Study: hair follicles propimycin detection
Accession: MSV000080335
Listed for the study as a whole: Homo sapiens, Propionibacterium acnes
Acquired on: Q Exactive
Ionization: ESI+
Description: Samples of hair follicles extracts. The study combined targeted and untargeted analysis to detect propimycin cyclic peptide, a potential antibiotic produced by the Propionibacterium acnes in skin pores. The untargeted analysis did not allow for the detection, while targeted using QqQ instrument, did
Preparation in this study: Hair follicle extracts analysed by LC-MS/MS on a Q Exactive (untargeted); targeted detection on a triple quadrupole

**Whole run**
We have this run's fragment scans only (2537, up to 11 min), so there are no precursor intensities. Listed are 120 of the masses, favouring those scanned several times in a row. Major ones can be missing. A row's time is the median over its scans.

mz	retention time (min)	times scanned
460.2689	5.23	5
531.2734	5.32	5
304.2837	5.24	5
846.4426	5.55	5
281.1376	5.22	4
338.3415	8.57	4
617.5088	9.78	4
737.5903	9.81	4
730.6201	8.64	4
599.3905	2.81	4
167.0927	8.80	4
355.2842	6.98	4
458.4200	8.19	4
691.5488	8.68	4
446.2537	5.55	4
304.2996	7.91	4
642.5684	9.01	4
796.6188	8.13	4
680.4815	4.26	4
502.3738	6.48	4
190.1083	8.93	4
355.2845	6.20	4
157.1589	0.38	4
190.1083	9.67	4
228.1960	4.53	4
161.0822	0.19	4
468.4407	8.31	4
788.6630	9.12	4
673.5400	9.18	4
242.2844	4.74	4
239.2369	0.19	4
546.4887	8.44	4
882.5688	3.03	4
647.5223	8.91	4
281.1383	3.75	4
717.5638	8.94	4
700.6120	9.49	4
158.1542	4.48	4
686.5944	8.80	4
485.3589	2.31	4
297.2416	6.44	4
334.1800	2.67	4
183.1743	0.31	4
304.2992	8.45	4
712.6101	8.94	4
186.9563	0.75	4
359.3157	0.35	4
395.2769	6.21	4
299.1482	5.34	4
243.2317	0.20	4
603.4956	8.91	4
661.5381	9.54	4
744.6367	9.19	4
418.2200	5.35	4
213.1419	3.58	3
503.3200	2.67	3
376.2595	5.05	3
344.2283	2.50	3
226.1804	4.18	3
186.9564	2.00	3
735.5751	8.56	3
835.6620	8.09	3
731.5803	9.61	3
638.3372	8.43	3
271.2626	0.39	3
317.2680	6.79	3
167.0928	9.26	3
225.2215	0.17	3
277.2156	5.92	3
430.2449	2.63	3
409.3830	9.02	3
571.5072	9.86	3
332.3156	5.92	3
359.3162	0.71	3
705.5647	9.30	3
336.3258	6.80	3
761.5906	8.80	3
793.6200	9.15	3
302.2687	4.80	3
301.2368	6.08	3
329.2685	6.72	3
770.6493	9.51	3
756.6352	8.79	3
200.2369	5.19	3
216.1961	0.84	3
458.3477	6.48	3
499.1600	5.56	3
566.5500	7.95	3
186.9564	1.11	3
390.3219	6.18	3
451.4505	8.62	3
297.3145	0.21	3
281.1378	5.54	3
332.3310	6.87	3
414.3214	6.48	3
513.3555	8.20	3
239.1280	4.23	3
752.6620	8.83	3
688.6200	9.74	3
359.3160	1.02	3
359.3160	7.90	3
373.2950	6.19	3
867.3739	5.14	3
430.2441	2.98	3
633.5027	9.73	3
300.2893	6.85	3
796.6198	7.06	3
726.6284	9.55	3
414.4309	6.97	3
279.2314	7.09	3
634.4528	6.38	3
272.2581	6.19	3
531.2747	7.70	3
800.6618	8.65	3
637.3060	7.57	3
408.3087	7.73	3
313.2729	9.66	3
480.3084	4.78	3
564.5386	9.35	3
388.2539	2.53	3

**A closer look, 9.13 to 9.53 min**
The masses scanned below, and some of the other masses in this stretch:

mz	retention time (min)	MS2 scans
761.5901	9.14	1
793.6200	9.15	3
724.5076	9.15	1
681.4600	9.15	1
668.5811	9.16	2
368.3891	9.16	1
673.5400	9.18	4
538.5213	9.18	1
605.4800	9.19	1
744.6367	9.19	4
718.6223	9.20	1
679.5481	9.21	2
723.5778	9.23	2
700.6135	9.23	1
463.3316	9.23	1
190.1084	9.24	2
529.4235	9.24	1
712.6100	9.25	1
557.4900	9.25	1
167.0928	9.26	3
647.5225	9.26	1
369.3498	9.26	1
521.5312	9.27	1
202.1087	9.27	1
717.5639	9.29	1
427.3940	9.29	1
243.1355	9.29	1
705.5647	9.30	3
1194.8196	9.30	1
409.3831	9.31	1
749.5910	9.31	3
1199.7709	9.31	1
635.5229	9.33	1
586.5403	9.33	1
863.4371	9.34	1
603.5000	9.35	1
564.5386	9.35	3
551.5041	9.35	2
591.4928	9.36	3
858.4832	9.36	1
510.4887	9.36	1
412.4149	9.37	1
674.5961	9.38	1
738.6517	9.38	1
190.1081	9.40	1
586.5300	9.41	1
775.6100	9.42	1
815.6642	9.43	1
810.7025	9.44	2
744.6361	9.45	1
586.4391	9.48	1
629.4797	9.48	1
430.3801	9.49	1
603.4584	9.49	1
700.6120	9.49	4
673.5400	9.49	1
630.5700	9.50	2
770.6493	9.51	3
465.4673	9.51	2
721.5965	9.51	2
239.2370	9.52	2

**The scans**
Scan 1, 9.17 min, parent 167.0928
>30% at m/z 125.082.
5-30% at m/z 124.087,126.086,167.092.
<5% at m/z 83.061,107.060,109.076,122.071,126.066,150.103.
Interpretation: Ion C7H11N4O+, likely [M+H]+ of C7H10N4O; structure open. Estimated probability 0.95. Class: Organonitrogen compounds.
Structure candidates for C7H10N4O [M+H]+, most likely first:
  CC(=O)Nc1nc(C)nc(C)n1 (in silico) (0.06)
  CC(=O)Nc1nnc(C)c(C)n1 (in silico) (0.05)
  N-[6-(methylamino)pyrimidin-4-yl]acetamide, CNc1cc(NC(C)=O)ncn1 (0.04)
  something else (0.85)
Peak assignments:
  167.092: C7H11N4O+ (precursor)
  125.082: C5H9N4+ (C2H2O lost)
  124.087: C6H10N3+ (HNCO lost)

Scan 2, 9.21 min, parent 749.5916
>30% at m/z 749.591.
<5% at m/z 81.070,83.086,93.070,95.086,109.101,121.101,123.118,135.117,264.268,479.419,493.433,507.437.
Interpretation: Ion formula probably C45H81O8+.
Peak assignments:
  749.591: C45H81O8+ (precursor)
  109.101: C8H13+
  95.086: C7H11+
  93.070: C7H9+
  83.086: C6H11+
  81.070: C6H9+

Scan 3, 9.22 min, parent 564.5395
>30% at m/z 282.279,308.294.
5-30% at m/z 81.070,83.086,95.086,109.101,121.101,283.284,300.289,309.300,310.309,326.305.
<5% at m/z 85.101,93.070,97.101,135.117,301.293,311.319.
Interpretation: Ion formula probably C36H70NO3+. Estimated probability 0.59.
Structure candidates for C36H69NO3 [M+H]+, most likely first:
  N-hexadecanoyl-N-(2-hydroxyethyl)octadec-9-enamide, CCCCCCCCC=CCCCCCCCC(=O)N(CCO)C(=O)CCCCCCCCCCCCCCC (0.14)
  CCCCCCCCC=CCCCCCCCC(=O)OCCNC(=O)CCCCCCCCCCCCCCC (in silico) (0.03)
  something else (0.83)
Peak assignments:
  326.305: C20H40NO2+
  310.309: C20H40NO+
  308.294: C20H38NO+
  300.289: C18H38NO2+
  282.279: C18H36NO+
  109.101: C8H13+
  97.101: C7H13+
  95.086: C7H11+
  93.070: C7H9+
  85.101: C6H13+
  83.086: C6H11+
  81.070: C6H9+

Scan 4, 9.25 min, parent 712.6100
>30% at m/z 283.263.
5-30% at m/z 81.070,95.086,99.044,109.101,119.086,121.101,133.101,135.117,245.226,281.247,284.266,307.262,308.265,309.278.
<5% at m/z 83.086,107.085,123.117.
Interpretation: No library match. Candidate ion formulas, none certain: C42H82NO7+ 0.60. Top candidate: [M+H]+ of C42H81NO7. If C42H82NO7+: assigned ions: 309.278 C20H37O2+, 307.262 C20H35O2+, 283.263 C18H35O2+, 281.247 C18H33O2+, 245.226 C18H29+, 133.101 C10H13+, 119.086 C9H11+, 109.101 C8H13+, 107.085 C8H11+, 99.044 C5H7O2+, 95.086 C7H11+, 83.086 C6H11+, 81.070 C6H9+.

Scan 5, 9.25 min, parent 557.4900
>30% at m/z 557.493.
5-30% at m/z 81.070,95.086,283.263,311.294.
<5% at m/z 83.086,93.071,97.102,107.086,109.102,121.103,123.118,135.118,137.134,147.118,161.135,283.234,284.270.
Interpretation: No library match. Candidate ion formulas, none certain: C37H65O3+ 0.26; C32H65N2O5+ 0.24. By mass alone: 107.086 C8H11+, 95.086 C7H11+, 93.071 C7H9+, 81.070 C6H9+.

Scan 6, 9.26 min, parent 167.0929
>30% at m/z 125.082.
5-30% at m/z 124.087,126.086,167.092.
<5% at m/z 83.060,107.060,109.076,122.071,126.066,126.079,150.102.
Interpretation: Ion C7H11N4O+, likely [M+H]+ of C7H10N4O; structure open. Estimated probability 0.95. Class: Organonitrogen compounds.
Structure candidates for C7H10N4O [M+H]+, most likely first:
  CC(=O)Nc1nc(C)nc(C)n1 (in silico) (0.06)
  CC(=O)Nc1nnc(C)c(C)n1 (in silico) (0.05)
  N-[6-(methylamino)pyrimidin-4-yl]acetamide, CNc1cc(NC(C)=O)ncn1 (0.04)
  something else (0.85)
Peak assignments:
  167.092: C7H11N4O+ (precursor)
  125.082: C5H9N4+ (C2H2O lost)
  124.087: C6H10N3+ (HNCO lost)

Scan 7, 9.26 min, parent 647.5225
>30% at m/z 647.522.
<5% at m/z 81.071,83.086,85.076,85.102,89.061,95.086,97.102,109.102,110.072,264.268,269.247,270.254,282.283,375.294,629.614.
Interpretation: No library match. Candidate ion formulas, none certain: C35H71N2O8+ 0.09. By mass alone: 109.102 C8H13+, 97.102 C7H13+, 95.086 C7H11+, 89.061 C4H9O2+, 85.102 C6H13+, 85.076 C4H9N2+, 83.086 C6H11+, 81.071 C6H9+.

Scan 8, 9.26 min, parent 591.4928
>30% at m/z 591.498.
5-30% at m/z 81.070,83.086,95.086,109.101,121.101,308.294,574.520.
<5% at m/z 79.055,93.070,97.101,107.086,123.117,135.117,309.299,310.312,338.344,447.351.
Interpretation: Ion formula probably C35H68NaO5+.
Peak assignments:
  591.498: C35H68NaO5+ (precursor)
  109.101: C8H13+
  107.086: C8H11+
  97.101: C7H13+
  95.086: C7H11+
  93.070: C7H9+
  83.086: C6H11+
  81.070: C6H9+
  79.055: C6H7+

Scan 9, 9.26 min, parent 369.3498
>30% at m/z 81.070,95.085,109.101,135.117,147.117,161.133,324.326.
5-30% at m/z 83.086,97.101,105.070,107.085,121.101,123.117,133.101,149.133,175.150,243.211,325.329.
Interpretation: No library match. Formula: undetermined. By mass alone: 161.133 C12H17+, 149.133 C11H17+, 147.117 C11H15+, 133.101 C10H13+, 109.101 C8H13+, 107.085 C8H11+, 105.070 C8H9+, 97.101 C7H13+, 95.085 C7H11+, 83.086 C6H11+, 81.070 C6H9+.

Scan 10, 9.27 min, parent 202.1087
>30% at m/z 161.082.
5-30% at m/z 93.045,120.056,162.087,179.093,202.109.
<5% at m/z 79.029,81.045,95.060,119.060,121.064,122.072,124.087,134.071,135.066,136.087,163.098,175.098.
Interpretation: Composition C10H12N5+; not identified further. Estimated probability 0.99.
Peak assignments:
  202.109: C10H12N5+ (precursor)
  161.082: C8H9N4+ (C2H3N lost)
  120.056: C6H6N3+ (C4H6N2 lost)
  93.045: C5H5N2+ (C5H7N3 lost)
  79.029: C4H3N2+ (C6H9N3 lost)

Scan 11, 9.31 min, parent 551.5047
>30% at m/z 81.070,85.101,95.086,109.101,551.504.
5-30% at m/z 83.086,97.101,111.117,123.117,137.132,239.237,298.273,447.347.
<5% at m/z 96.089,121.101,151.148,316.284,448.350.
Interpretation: Ion formula probably C35H67O4+. Estimated probability 0.70.
Peak assignments:
  551.504: C35H67O4+ (precursor)
  239.237: C16H31O+
  151.148: C11H19+
  137.132: C10H17+
  111.117: C8H15+
  109.101: C8H13+
  97.101: C7H13+
  95.086: C7H11+
  85.101: C6H13+
  83.086: C6H11+
  81.070: C6H9+

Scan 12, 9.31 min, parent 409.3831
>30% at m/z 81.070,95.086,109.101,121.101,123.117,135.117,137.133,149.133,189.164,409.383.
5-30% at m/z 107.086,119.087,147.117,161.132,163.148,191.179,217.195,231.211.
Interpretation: Composition C30H49+; not identified further. A better scan would help confirm this. Estimated probability 0.98.
Peak assignments:
  409.383: C30H49+ (precursor)
  231.211: C17H27+ (C13H22 lost)
  217.195: C16H25+ (C14H24 lost)
  191.179: C14H23+
  189.164: C14H21+
  163.148: C12H19+
  161.132: C12H17+
  149.133: C11H17+
  147.117: C11H15+
  137.133: C10H17+
  109.101: C8H13+
  107.086: C8H11+
  95.086: C7H11+
  81.070: C6H9+

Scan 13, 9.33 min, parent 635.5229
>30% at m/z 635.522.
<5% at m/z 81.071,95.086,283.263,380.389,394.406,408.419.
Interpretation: Ion formula probably C39H71O6+. This ion alone may not settle the call.

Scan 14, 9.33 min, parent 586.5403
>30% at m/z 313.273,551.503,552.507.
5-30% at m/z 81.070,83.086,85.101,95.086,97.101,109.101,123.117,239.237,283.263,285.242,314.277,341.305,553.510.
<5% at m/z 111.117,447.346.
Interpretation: diacylglycerol; DG 16:0_16:0; C35H68O5; [M+NH4]+.
Peak assignments:
  551.503: C35H67O4+ (H2O + NH3 lost)
  341.305: C21H41O3+
  313.273: C19H37O3+
  285.242: C17H33O3+
  283.263: C18H35O2+
  239.237: C16H31O+
  111.117: C8H15+
  109.101: C8H13+
  97.101: C7H13+
  95.086: C7H11+
  85.101: C6H13+
  83.086: C6H11+
  81.070: C6H9+

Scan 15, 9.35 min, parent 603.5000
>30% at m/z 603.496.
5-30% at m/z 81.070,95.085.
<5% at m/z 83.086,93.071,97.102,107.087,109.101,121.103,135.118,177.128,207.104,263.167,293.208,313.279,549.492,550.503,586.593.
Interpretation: Ion formula probably C36H68NaO5+.
Peak assignments:
  603.496: C36H68NaO5+ (precursor)
  293.208: C16H30NaO3+
  177.128: C12H17O+
  109.101: C8H13+
  97.102: C7H13+
  95.085: C7H11+
  93.071: C7H9+
  83.086: C6H11+
  81.070: C6H9+

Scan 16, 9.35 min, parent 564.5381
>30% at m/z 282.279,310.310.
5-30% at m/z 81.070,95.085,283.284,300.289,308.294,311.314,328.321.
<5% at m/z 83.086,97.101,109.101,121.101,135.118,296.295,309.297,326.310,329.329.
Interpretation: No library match. Candidate ion formulas, none certain: C36H70NO3+ 0.19. By mass alone: 95.085 C7H11+, 81.070 C6H9+.

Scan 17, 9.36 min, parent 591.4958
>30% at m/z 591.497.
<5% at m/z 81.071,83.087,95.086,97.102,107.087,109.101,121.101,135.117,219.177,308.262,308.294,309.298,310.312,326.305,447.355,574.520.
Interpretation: Composition C35H68NaO5+; not identified further. This ion alone may not settle the call.

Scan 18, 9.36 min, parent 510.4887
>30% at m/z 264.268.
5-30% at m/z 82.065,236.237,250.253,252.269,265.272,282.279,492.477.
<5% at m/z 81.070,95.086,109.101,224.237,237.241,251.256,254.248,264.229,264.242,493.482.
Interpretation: The fragments point to ceramide: Cer 18:1;O2/14:0, C32H63NO3, [M+H]+.
Peak assignments:
  492.477: C32H62NO2+ (H2O lost)
  282.279: C18H36NO+
  264.268: C18H34N+
  252.269: C17H34N+
  250.253: C17H32N+
  236.237: C16H30N+
  95.086: C7H11+
  82.065: C5H8N+

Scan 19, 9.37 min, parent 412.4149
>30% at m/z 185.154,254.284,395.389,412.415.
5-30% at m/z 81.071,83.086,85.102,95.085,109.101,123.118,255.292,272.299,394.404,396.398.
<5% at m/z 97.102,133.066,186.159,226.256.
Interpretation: Ion C26H54NO2+, likely [M+H]+ of C26H53NO2; structure open. Estimated probability 0.93.
Peak assignments:
  412.415: C26H54NO2+ (precursor)
  395.389: C26H51O2+ (NH3 lost)
  394.404: C26H52NO+ (H2O lost)
  254.284: C17H36N+ (C9H18O2 lost)
  185.154: C11H21O2+
  109.101: C8H13+
  97.102: C7H13+
  95.085: C7H11+
  85.102: C6H13+
  83.086: C6H11+
  81.071: C6H9+

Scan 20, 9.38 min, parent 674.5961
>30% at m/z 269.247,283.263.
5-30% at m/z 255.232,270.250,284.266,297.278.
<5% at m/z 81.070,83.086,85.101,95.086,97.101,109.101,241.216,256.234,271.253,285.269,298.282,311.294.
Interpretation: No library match. Candidate ion formulas, none certain: C39H80NO7+ 0.28.

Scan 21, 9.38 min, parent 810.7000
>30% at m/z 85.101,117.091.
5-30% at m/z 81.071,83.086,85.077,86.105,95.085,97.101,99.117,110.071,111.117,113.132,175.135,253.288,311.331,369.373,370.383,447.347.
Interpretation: Ion C45H96NO10+, likely [M+NH4]+ of C45H92O10; structure open. Estimated probability 0.84.
Structure candidates for C45H92O10 [M+NH4]+, most likely first:
  CCCCCCCCCCCCCCCCCCOCC(C)OCC(C)OCC(C)OCC(C)OCC(C)OCC(C)OCC(C)OCC(C)OCC(C)O (in silico) (0.15)
  CCCCCCCCCCCCCCCCCCOC(C)COC(C)COC(C)COC(C)COC(C)COC(C)COC(C)COC(C)COC(C)CO (0.08)
  something else (0.77)
Peak assignments:
  369.373: C24H49O2+
  311.331: C21H43O+
  253.288: C18H37+
  117.091: C6H13O2+
  113.132: C8H17+
  111.117: C8H15+
  99.117: C7H15+
  97.101: C7H13+
  95.085: C7H11+
  85.101: C6H13+
  83.086: C6H11+
  81.071: C6H9+

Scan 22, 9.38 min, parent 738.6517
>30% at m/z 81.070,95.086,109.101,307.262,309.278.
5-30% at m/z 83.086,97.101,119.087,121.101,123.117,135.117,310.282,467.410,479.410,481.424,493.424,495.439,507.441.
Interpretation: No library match. Candidate ion formulas, none certain: C45H89NO4P+ 0.15. By mass alone: 109.101 C8H13+, 97.101 C7H13+, 95.086 C7H11+, 83.086 C6H11+, 81.070 C6H9+.

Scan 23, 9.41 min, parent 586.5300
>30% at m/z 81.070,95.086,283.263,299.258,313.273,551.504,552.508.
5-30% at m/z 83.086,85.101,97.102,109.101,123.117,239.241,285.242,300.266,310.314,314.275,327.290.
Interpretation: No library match. Formula: undetermined. By mass alone: 109.101 C8H13+, 95.086 C7H11+, 85.101 C6H13+, 83.086 C6H11+, 81.070 C6H9+.

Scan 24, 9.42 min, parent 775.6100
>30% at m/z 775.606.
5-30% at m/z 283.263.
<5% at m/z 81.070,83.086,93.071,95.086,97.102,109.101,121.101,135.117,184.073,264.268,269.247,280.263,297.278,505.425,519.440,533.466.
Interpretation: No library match. Formula: undetermined. By mass alone: 109.101 C8H13+, 95.086 C7H11+, 83.086 C6H11+, 81.070 C6H9+.

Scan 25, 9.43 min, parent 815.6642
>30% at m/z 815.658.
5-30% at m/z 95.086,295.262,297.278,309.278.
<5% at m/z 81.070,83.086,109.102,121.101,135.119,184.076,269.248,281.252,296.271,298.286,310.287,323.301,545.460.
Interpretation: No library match. Formula: undetermined. By mass alone: 95.086 C7H11+, 83.086 C6H11+, 81.070 C6H9+.

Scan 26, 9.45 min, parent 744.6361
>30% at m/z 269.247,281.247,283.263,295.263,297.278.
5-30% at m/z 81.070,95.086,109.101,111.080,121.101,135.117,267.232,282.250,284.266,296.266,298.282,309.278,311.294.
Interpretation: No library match. Candidate ion formulas, none certain: C43H86NO8+ 0.66. Top candidate: [M+H]+ of C43H85NO8. If C43H86NO8+: assigned product ions: 311.294 C20H39O2+, 309.278 C20H37O2+, 297.278 C19H37O2+, 295.263 C19H35O2+, 283.263 C18H35O2+, 281.247 C18H33O2+, 269.247 C17H33O2+, 267.232 C17H31O2+, 111.080 C7H11O+, 109.101 C8H13+, 95.086 C7H11+, 81.070 C6H9+.

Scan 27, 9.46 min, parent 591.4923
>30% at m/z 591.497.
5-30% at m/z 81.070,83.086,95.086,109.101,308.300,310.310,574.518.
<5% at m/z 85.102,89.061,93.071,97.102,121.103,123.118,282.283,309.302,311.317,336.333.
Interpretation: Ion formula probably C35H68NaO5+. A better scan would help confirm this.

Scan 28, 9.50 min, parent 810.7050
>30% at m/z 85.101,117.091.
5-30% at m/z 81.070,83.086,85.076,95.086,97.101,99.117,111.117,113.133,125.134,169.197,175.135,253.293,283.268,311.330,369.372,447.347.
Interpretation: Ion C45H96NO10+, likely [M+NH4]+ of C45H92O10; structure open. Estimated probability 0.85.
Structure candidates for C45H92O10 [M+NH4]+, most likely first:
  CCCCCCCCCCCCCCCCCCOCC(C)OCC(C)OCC(C)OCC(C)OCC(C)OCC(C)OCC(C)OCC(C)OCC(C)O (in silico) (0.15)
  CCCCCCCCCCCCCCCCCCOC(C)COC(C)COC(C)COC(C)COC(C)COC(C)COC(C)COC(C)COC(C)CO (0.08)
  something else (0.77)
Peak assignments:
  369.372: C24H49O2+
  311.330: C21H43O+
  117.091: C6H13O2+
  113.133: C8H17+
  111.117: C8H15+
  99.117: C7H15+
  97.101: C7H13+
  95.086: C7H11+
  85.101: C6H13+
  83.086: C6H11+
  81.070: C6H9+

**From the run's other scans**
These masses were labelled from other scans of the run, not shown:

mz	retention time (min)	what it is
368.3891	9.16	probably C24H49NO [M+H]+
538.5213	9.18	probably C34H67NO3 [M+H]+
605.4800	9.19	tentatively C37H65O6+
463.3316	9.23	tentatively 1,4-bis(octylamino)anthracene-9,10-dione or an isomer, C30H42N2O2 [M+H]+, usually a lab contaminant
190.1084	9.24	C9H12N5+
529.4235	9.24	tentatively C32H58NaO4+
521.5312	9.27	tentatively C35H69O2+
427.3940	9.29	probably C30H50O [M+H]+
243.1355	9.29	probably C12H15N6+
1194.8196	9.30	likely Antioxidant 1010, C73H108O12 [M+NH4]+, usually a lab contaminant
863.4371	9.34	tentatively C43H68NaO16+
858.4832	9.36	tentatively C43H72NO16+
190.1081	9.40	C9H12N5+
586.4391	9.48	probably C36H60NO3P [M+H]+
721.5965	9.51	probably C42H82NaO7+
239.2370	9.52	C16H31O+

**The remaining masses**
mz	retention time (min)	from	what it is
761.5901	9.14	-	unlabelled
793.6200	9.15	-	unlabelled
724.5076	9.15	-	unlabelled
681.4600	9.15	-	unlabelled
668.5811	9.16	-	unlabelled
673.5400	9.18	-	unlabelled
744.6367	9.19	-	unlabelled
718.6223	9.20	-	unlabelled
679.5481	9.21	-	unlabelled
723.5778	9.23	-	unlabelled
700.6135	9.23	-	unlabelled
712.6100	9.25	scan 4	unlabelled
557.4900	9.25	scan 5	unlabelled
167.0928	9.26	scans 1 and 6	probably C7H10N4O [M+H]+
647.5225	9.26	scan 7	unlabelled
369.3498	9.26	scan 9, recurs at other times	unlabelled (perhaps background, or a peak's tail)
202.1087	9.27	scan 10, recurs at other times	C10H12N5+ (perhaps background, or a peak's tail)
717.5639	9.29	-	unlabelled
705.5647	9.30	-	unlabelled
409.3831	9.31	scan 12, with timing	probably [M+H-H2O]+ of the molecule that gives 427.3940 (C30H50O)
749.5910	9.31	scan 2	tentatively C45H81O8+
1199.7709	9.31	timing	probably [M+Na]+ of the molecule that gives 1194.8196 (likely Antioxidant 1010), usually a lab contaminant
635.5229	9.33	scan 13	tentatively C39H71O6+
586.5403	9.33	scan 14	DG 16:0_16:0, C35H68O5 [M+NH4]+
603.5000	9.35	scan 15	tentatively C36H68NaO5+
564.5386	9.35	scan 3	tentatively C36H70NO3+
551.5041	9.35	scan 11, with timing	probably [M+H-H2O]+ of the molecule that gives 586.5403 (DG 16:0_16:0)
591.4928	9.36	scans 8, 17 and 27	tentatively C35H68NaO5+
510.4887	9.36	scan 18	Cer 18:1;O2/14:0, C32H63NO3 [M+H]+
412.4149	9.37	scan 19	probably C26H53NO2 [M+H]+
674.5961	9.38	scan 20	unlabelled
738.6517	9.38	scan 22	unlabelled
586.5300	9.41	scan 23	unlabelled
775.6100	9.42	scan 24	unlabelled
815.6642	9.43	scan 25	unlabelled
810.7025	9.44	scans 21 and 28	probably C45H92O10 [M+NH4]+
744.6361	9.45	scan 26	unlabelled
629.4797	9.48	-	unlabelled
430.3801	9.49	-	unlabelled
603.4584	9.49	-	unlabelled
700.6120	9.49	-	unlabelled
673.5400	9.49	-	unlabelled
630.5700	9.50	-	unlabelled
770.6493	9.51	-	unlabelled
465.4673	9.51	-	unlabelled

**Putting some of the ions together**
- At 9.29 min, 2 masses probably come from one molecule, C30H50O: 427.3940 [M+H]+ and 409.3831 [M+H-H2O]+.
- At 9.30 min, 2 masses probably come from one molecule, likely Antioxidant 1010 (C73H108O12), usually a lab contaminant: 1194.8196 [M+NH4]+ and 1199.7709 [M+Na]+.
- At 9.33 min, 2 masses probably come from one molecule, DG 16:0_16:0 (C35H68O5): 586.5403 [M+NH4]+ and 551.5041 [M+H-H2O]+.